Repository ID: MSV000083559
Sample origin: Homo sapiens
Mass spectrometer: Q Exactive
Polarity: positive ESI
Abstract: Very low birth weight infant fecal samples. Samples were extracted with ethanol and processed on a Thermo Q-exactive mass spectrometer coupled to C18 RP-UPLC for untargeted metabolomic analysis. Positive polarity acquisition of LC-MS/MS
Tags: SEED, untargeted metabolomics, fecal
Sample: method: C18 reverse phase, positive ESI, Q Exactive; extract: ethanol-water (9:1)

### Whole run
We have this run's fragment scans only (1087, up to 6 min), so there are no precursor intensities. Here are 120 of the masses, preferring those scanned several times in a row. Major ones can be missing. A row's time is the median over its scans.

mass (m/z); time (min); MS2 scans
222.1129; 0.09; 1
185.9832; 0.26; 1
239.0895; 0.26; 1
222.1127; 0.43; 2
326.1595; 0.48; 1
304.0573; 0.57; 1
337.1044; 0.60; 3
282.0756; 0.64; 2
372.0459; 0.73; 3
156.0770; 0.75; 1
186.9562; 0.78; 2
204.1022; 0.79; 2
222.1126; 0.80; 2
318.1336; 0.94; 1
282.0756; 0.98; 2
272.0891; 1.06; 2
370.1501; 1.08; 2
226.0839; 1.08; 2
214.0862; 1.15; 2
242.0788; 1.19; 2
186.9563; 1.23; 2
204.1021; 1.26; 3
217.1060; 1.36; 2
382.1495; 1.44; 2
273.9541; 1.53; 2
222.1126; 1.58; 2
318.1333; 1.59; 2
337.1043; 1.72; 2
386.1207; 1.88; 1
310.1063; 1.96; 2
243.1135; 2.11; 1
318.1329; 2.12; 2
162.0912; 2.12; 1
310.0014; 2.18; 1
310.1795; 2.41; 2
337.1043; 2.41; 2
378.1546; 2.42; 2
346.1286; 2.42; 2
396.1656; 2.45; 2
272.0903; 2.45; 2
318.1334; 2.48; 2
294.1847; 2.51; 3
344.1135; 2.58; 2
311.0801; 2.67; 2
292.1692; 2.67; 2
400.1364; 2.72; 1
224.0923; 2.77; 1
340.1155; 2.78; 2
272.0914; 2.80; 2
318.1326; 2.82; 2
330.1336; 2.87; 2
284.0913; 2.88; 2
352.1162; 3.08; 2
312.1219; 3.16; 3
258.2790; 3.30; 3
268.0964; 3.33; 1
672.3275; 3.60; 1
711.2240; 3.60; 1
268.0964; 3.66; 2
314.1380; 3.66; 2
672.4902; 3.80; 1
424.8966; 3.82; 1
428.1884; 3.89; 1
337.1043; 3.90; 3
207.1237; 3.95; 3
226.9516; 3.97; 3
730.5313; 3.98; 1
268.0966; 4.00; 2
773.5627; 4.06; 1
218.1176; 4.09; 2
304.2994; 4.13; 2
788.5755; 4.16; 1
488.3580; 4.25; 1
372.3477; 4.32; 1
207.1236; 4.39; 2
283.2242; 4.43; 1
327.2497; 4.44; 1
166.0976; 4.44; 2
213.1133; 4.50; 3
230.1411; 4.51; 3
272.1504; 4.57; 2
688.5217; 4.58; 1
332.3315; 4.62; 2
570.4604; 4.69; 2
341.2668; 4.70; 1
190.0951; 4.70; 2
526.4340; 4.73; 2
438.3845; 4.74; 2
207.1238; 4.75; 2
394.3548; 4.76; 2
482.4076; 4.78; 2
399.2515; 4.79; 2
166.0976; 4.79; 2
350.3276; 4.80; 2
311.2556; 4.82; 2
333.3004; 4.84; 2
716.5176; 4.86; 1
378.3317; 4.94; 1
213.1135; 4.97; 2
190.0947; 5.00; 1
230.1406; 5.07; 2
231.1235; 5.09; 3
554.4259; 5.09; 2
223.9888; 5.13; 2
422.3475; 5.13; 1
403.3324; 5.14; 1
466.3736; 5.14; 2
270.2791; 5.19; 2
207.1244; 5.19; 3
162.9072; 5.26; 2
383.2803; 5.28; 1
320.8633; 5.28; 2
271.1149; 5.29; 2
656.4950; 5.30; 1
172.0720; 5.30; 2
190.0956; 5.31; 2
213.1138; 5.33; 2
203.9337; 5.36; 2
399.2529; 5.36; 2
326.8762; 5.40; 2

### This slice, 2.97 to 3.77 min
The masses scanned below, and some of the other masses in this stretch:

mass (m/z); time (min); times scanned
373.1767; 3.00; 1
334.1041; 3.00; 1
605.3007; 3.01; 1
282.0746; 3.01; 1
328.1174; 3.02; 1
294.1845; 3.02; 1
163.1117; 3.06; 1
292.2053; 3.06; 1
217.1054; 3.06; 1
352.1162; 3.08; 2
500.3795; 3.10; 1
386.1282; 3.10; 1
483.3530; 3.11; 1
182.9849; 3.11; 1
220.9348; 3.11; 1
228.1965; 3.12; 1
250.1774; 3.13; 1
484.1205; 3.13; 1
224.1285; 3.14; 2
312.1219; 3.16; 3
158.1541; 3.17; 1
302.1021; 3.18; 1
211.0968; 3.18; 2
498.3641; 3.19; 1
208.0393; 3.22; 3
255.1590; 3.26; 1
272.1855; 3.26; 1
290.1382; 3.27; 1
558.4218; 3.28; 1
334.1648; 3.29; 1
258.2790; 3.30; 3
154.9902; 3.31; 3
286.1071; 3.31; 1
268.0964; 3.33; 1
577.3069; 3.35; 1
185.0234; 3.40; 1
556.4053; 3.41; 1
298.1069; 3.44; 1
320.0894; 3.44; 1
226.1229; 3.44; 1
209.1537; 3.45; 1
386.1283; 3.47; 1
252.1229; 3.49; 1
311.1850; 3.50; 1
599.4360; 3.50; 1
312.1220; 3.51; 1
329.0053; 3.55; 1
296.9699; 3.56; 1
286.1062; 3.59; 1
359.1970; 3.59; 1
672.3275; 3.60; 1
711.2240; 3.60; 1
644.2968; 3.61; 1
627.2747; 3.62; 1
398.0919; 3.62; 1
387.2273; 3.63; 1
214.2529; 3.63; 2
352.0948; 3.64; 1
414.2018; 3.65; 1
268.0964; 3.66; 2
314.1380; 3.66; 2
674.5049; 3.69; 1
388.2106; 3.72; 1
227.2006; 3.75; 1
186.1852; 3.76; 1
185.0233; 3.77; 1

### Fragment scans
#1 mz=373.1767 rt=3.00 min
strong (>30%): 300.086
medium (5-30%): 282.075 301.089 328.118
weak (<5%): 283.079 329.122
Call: Tentative composition C20H25N2O5+. This ion alone may not settle the call. (p = 0.55).
Peak assignments:
  300.086 C16H14NO5+ loss of C4H11N
  328.118 C18H18NO5+ loss of C2H7N

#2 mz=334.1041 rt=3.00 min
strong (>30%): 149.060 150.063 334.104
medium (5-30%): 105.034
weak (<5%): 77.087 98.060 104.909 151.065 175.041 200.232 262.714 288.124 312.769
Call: Ion C18H17NNaO4+, likely [M+Na]+ of C18H17NO4; structure open. This ion alone may not settle the call. (p = 0.88).
Peak assignments:
  98.060 C5H8NO+
  105.034 C7H5O+
  149.060 C9H9O2+
  334.104 precursor

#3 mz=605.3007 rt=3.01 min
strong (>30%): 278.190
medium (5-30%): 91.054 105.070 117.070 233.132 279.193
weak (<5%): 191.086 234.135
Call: Small ions: 117.070 C9H9+, 105.070 C8H9+, 91.054 C7H7+.

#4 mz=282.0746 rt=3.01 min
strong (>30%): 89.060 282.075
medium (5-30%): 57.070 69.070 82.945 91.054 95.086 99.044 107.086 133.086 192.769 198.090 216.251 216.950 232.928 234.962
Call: Small ions: 107.086 C8H11+, 95.086 C7H11+, 91.054 C7H7+, 89.060 C4H9O2+, 69.070 C5H9+, 57.070 C4H9+. Commonly read as 91.054 (benzyl or tropylium), 89.060 (polyethylene glycol unit), though other structures fit. Candidate ion formulas, none certain: C9H17NO7P+, score 0.25.

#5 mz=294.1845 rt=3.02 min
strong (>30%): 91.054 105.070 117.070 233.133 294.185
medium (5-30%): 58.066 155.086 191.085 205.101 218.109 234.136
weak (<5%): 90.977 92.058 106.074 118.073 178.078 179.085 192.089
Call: Likely Amitriptylinoxide, C[N+](C)([O-])CCC=C1c2ccccc2CCc2ccccc21 (C20H23NO, [M+H]+). (p = 0.83). Class: Dibenzocycloheptenes.
Peak assignments:
  58.066 C3H8N+ dimethyliminium
  91.054 C7H7+ benzyl/tropylium
  105.070 C8H9+
  117.070 C9H9+
  155.086 C12H11+
  179.085 C14H11+
  191.085 C15H11+
  205.101 C16H13+ (*C=C1c2ccccc2CCc2ccccc21)
  233.133 C18H17+ (*CCC=C1c2ccccc2CCc2ccccc21)
  294.185 precursor
Possible structures for C20H23NO [M+H]+ (probability):
  Amitriptylinoxide, C[N+](C)([O-])CCC=C1c2ccccc2CCc2ccccc21 (0.83)
  not listed (0.17)

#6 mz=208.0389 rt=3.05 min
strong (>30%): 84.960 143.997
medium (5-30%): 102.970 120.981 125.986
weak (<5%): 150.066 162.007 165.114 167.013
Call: Likely calcium adduct ion: CaC7H10N3O2+. (p = 0.80)

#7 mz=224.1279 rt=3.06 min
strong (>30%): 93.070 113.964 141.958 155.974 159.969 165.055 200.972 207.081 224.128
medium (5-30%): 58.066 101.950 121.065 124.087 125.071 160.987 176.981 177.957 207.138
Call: Tentative composition C12H18NO3+. Much of the strong signal is not assigned to this ion.

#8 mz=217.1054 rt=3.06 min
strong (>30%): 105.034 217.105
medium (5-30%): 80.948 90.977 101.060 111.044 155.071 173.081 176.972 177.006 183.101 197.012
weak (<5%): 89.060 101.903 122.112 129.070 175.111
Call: Reads as inorganic or metal-containing ion. This scan alone may not settle the call. (p = 0.77)

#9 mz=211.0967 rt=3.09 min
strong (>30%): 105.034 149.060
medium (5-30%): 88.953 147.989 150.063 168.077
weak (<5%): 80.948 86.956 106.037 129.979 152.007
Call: [M+H]+ of C11H14O4; best candidate, uncertain: 2-(2-Hydroxyethoxy)ethyl benzoate, O=C(OCCOCCO)c1ccccc1. (p = 0.60).
Peak assignments:
  105.034 C7H5O+
  149.060 C9H9O2+ loss of C2H6O2
  168.077 C9H12O3+•
Possible structures for C11H14O4 [M+H]+ (probability):
  2-(2-Hydroxyethoxy)ethyl benzoate, O=C(OCCOCCO)c1ccccc1 (0.60)
  not listed (0.40)

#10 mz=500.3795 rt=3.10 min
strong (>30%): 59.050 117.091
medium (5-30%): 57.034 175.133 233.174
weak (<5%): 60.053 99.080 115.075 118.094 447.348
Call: Likely PPG (8), CC(O)COC(C)COC(C)COC(C)COC(C)COC(C)COC(C)COC(C)CO (C24H50O9, [M+NH4]+). (p = 0.72).
Peak assignments:
  57.034 C3H5O+
  59.050 C3H7O+
  117.091 C6H13O2+
  175.133 C9H19O3+
  233.174 C12H25O4+
Possible structures for C24H50O9 [M+NH4]+ (probability):
  PPG (8), CC(O)COC(C)COC(C)COC(C)COC(C)COC(C)COC(C)COC(C)CO (0.72)
  CC(O)COC(C)COC(C)COC(C)COCC(C)OCC(C)OCC(C)OCC(C)O (0.06)
  not listed (0.22)

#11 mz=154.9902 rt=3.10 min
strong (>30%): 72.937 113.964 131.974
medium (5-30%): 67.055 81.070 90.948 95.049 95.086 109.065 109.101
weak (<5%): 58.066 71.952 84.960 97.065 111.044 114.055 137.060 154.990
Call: Likely iron adduct ion: FeC4H7N2O+. (p = 0.96)

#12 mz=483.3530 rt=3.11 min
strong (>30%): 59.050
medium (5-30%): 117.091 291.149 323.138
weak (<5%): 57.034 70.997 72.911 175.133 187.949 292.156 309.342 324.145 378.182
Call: Elutes with scan 10, and together they fit one molecule, C24H50O9, as [M+NH4]+ there and [M+H]+ here. Likely PPG (8), CC(O)COC(C)COC(C)COC(C)COC(C)COC(C)COC(C)COC(C)CO (C24H50O9, [M+H]+). (p = 0.71).
Peak assignments:
  59.050 C3H7O+
  117.091 C6H13O2+
  175.133 C9H19O3+
Possible structures for C24H50O9 [M+H]+ (probability):
  PPG (8), CC(O)COC(C)COC(C)COC(C)COC(C)COC(C)COC(C)COC(C)CO (0.71)
  CC(O)COCC(C)OC(C)(C)OC(C)COCC(C)OC(C)(C)OC(C)COCC(C)O (0.05)
  CC(O)COC(C)COC(C)COC(C)COCC(C)OCC(C)OCC(C)OCC(C)O (0.03)
  not listed (0.21)

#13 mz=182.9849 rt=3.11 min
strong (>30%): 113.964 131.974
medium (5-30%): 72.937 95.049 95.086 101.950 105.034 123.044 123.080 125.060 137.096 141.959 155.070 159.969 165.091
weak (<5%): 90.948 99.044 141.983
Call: Likely iron adduct ion: FeC5H7N2O2+. This scan alone may not settle the call. (p = 0.92)

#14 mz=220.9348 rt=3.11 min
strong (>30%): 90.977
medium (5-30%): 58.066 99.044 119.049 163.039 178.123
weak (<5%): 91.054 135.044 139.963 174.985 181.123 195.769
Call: Reads as inorganic or metal-containing ion. This scan alone may not settle the call. (p = 0.78)

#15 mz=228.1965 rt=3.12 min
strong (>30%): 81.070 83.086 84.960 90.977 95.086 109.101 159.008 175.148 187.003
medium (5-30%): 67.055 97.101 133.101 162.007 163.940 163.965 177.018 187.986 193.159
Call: Tentative composition C13H26NO2+. (p = 0.78).
Peak assignments:
  67.055 C5H7+
  81.070 C6H9+
  83.086 C6H11+
  95.086 C7H11+
  97.101 C7H13+
  109.101 C8H13+
  133.101 C10H13+
  175.148 C13H19+ loss of 2 H2O + NH3
  193.159 C13H21O+ loss of H2O + NH3

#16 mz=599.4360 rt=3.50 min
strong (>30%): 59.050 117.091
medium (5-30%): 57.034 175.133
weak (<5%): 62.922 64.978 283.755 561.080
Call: Likely PPG (10), CC(O)COC(C)COC(C)COC(C)COC(C)COC(C)COC(C)COC(C)COC(C)COC(C)CO (C30H62O11, [M+H]+). (p = 0.72).
Peak assignments:
  57.034 C3H5O+
  59.050 C3H7O+
  117.091 C6H13O2+
  175.133 C9H19O3+
Possible structures for C30H62O11 [M+H]+ (probability):
  PPG (10), CC(O)COC(C)COC(C)COC(C)COC(C)COC(C)COC(C)COC(C)COC(C)COC(C)CO (0.72)
  CC(O)COC(C)COC(C)COC(C)COC(C)COCC(C)OCC(C)OCC(C)OCC(C)OCC(C)O (0.05)
  not listed (0.23)

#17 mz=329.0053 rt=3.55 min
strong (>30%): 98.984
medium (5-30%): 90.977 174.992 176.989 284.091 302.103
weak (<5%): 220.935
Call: Reads as inorganic or metal-containing ion. (p = 0.80)

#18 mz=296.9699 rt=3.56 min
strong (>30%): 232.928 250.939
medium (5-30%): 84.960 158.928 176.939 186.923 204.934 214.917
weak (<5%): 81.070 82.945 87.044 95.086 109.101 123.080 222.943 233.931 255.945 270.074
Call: Reads as inorganic or metal-containing ion. (p = 0.80)

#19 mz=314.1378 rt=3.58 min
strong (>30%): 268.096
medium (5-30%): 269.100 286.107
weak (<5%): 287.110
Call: Best structure, with high confidence: Coumarin 314, CCOC(=O)c1cc2cc3c4c(c2oc1=O)CCCN4CCC3 (C18H19NO4, [M+H]+). (p = 0.93).
Peak assignments:
  268.096 C16H14NO3+ loss of C2H6O
  286.107 C16H16NO4+ loss of C2H4
Possible structures for C18H19NO4 [M+H]+ (probability):
  Coumarin 314, CCOC(=O)c1cc2cc3c4c(c2oc1=O)CCCN4CCC3 (0.93)
  not listed (0.07)

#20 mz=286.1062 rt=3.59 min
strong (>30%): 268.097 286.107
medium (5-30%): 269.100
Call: Likely Coumarin 343, O=C(O)c1cc2cc3c4c(c2oc1=O)CCCN4CCC3 (C16H15NO4, [M+H]+). (p = 0.82).
Peak assignments:
  268.097 C16H14NO3+ loss of H2O
  286.107 precursor
Possible structures for C16H15NO4 [M+H]+ (probability):
  Coumarin 343, O=C(O)c1cc2cc3c4c(c2oc1=O)CCCN4CCC3 (0.82)
  not listed (0.18)

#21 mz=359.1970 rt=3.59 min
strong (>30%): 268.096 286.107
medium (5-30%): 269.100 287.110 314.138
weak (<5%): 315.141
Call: Tentative composition C20H27N2O4+. Much of the strong signal is not assigned to this ion.

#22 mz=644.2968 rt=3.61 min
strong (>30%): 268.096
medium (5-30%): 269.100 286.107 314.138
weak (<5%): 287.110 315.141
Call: Elutes with scan 19, and the two masses fit one molecule, C18H19NO4, as [M+H]+ there and [2M+NH4]+ here. [2M+NH4]+ of C18H19NO4; best candidate, uncertain: Coumarin 314, CCOC(=O)c1cc2cc3c4c(c2oc1=O)CCCN4CCC3. This ion alone may not settle the call. (p = 0.52).
Peak assignments:
  268.096 C16H14NO3+
  286.107 C16H16NO4+
  314.138 C18H20NO4+

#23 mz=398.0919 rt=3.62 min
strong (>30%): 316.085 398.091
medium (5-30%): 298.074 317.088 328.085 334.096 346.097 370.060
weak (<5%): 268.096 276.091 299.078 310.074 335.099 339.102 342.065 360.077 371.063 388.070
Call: Precursor loses C2H4 to 370.060. Candidate ion formulas, none certain: C17H20NO8S+, score 0.32.

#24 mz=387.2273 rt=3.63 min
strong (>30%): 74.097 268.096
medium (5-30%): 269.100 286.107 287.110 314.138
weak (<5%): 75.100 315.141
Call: Ion C22H31N2O4+, likely [M+H]+ of C22H30N2O4; structure open. (p = 0.90).
Peak assignments:
  74.097 C4H12N+
  286.107 C16H16NO4+
  314.138 C18H20NO4+ loss of C4H11N

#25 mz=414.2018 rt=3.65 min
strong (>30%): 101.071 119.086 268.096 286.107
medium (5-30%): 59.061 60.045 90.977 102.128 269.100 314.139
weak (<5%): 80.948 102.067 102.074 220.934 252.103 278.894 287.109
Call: Small ions: 119.086 C9H11+, 102.128 C6H16N+, 101.071 C4H9N2O+, 60.045 C2H6NO+, 59.061 C2H7N2+. Candidate ion formulas, none certain: C22H28N3O5+, score 0.39.

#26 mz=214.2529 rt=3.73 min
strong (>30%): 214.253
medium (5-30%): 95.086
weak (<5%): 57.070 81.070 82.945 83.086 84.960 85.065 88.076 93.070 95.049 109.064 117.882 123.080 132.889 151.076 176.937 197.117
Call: The ion is C14H32N+.

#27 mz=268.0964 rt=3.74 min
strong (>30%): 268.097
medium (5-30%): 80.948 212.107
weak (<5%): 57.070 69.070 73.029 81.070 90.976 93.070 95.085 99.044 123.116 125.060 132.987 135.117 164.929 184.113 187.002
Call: Tentative composition C16H14NO3+.

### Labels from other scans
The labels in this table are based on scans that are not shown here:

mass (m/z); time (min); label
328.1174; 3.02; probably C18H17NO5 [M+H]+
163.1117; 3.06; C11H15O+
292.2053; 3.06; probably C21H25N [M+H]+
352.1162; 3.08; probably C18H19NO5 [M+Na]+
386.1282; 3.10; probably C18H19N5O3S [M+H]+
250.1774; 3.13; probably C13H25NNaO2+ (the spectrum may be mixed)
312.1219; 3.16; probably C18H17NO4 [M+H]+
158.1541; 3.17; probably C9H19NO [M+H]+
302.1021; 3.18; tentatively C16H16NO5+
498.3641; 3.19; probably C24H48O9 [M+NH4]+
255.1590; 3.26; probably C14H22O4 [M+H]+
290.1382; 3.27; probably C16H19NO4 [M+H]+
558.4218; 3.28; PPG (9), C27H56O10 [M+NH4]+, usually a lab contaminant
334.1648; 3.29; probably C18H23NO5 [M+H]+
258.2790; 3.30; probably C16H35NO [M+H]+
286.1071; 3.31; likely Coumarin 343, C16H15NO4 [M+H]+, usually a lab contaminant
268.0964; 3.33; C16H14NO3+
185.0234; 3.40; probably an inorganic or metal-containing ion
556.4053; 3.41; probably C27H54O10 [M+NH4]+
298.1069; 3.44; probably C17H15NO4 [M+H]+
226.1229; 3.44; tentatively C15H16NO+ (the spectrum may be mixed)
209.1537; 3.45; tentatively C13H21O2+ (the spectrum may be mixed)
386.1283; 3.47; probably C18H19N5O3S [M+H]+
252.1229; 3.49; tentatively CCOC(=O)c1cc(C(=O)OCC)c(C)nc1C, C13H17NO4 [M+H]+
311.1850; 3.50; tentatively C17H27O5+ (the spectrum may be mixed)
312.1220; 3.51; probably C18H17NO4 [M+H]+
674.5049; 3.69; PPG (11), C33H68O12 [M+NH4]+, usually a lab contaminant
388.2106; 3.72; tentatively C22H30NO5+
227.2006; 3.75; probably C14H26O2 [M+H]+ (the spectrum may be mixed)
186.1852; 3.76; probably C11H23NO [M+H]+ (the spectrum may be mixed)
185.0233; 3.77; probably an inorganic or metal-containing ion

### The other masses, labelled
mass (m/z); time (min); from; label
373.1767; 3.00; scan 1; tentatively C20H25N2O5+
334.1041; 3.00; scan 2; probably C18H17NO4 [M+Na]+
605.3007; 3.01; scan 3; not assigned
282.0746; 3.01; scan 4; not assigned
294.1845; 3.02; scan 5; likely Amitriptylinoxide, C20H23NO [M+H]+
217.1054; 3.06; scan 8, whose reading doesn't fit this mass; not assigned
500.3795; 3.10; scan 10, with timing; probably [M+NH4]+ of the molecule that gives 483.3530 (likely PPG (8)), usually a lab contaminant
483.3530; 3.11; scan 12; likely PPG (8), C24H50O9 [M+H]+, usually a lab contaminant
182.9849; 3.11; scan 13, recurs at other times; probably an iron adduct ion (perhaps background, or a peak's tail)
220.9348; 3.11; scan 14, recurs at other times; probably an inorganic or metal-containing ion (perhaps background, or a peak's tail)
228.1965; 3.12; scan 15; tentatively C13H26NO2+
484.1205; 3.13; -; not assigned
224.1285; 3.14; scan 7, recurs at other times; tentatively C12H18NO3+ (the spectrum may be mixed) (perhaps background, or a peak's tail)
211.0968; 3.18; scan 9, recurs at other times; tentatively 2-(2-Hydroxyethoxy)ethyl benzoate, C11H14O4 [M+H]+, usually a lab contaminant (perhaps background, or a peak's tail)
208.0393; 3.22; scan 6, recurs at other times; probably a calcium adduct ion (perhaps background, or a peak's tail)
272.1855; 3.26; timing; probably [M+NH4]+ of the molecule that gives 255.1590 (C14H22O4)
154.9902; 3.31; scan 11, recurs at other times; probably an iron adduct ion (perhaps background, or a peak's tail)
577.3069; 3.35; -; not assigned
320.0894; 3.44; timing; probably [M+Na]+ of the molecule that gives 298.1069 (C17H15NO4)
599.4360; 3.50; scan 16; likely PPG (10), C30H62O11 [M+H]+, usually a lab contaminant
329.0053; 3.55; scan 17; probably an inorganic or metal-containing ion
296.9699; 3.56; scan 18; probably an inorganic or metal-containing ion
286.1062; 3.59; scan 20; likely Coumarin 343, C16H15NO4 [M+H]+, usually a lab contaminant
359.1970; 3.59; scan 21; tentatively C20H27N2O4+ (the spectrum may be mixed)
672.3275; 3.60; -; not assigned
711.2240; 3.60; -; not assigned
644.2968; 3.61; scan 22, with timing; probably [2M+NH4]+ of the molecule that gives 314.1380 (Coumarin 314), usually a lab contaminant
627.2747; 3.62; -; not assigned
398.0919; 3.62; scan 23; not assigned
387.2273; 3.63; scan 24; probably C22H30N2O4 [M+H]+
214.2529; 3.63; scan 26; probably C14H32N+
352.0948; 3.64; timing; probably [M+K]+ of the molecule that gives 314.1380 (Coumarin 314), usually a lab contaminant
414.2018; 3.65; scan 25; not assigned
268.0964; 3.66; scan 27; tentatively C16H14NO3+
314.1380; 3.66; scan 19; Coumarin 314, C18H19NO4 [M+H]+, usually a lab contaminant

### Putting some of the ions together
- At 3.11 min, 2 masses probably come from one molecule, likely PPG (8) (C24H50O9), usually a lab contaminant: 483.3530 [M+H]+ and 500.3795 [M+NH4]+.
- At 3.26 min, 2 masses probably come from one molecule, C14H22O4: 255.1590 [M+H]+ and 272.1855 [M+NH4]+.
- At 3.44 min, 2 masses probably come from one molecule, C17H15NO4: 298.1069 [M+H]+ and 320.0894 [M+Na]+.
- At 3.66 min, 3 masses probably come from one molecule, Coumarin 314 (C18H19NO4), usually a lab contaminant: 314.1380 [M+H]+, 352.0948 [M+K]+ and 644.2968 [2M+NH4]+.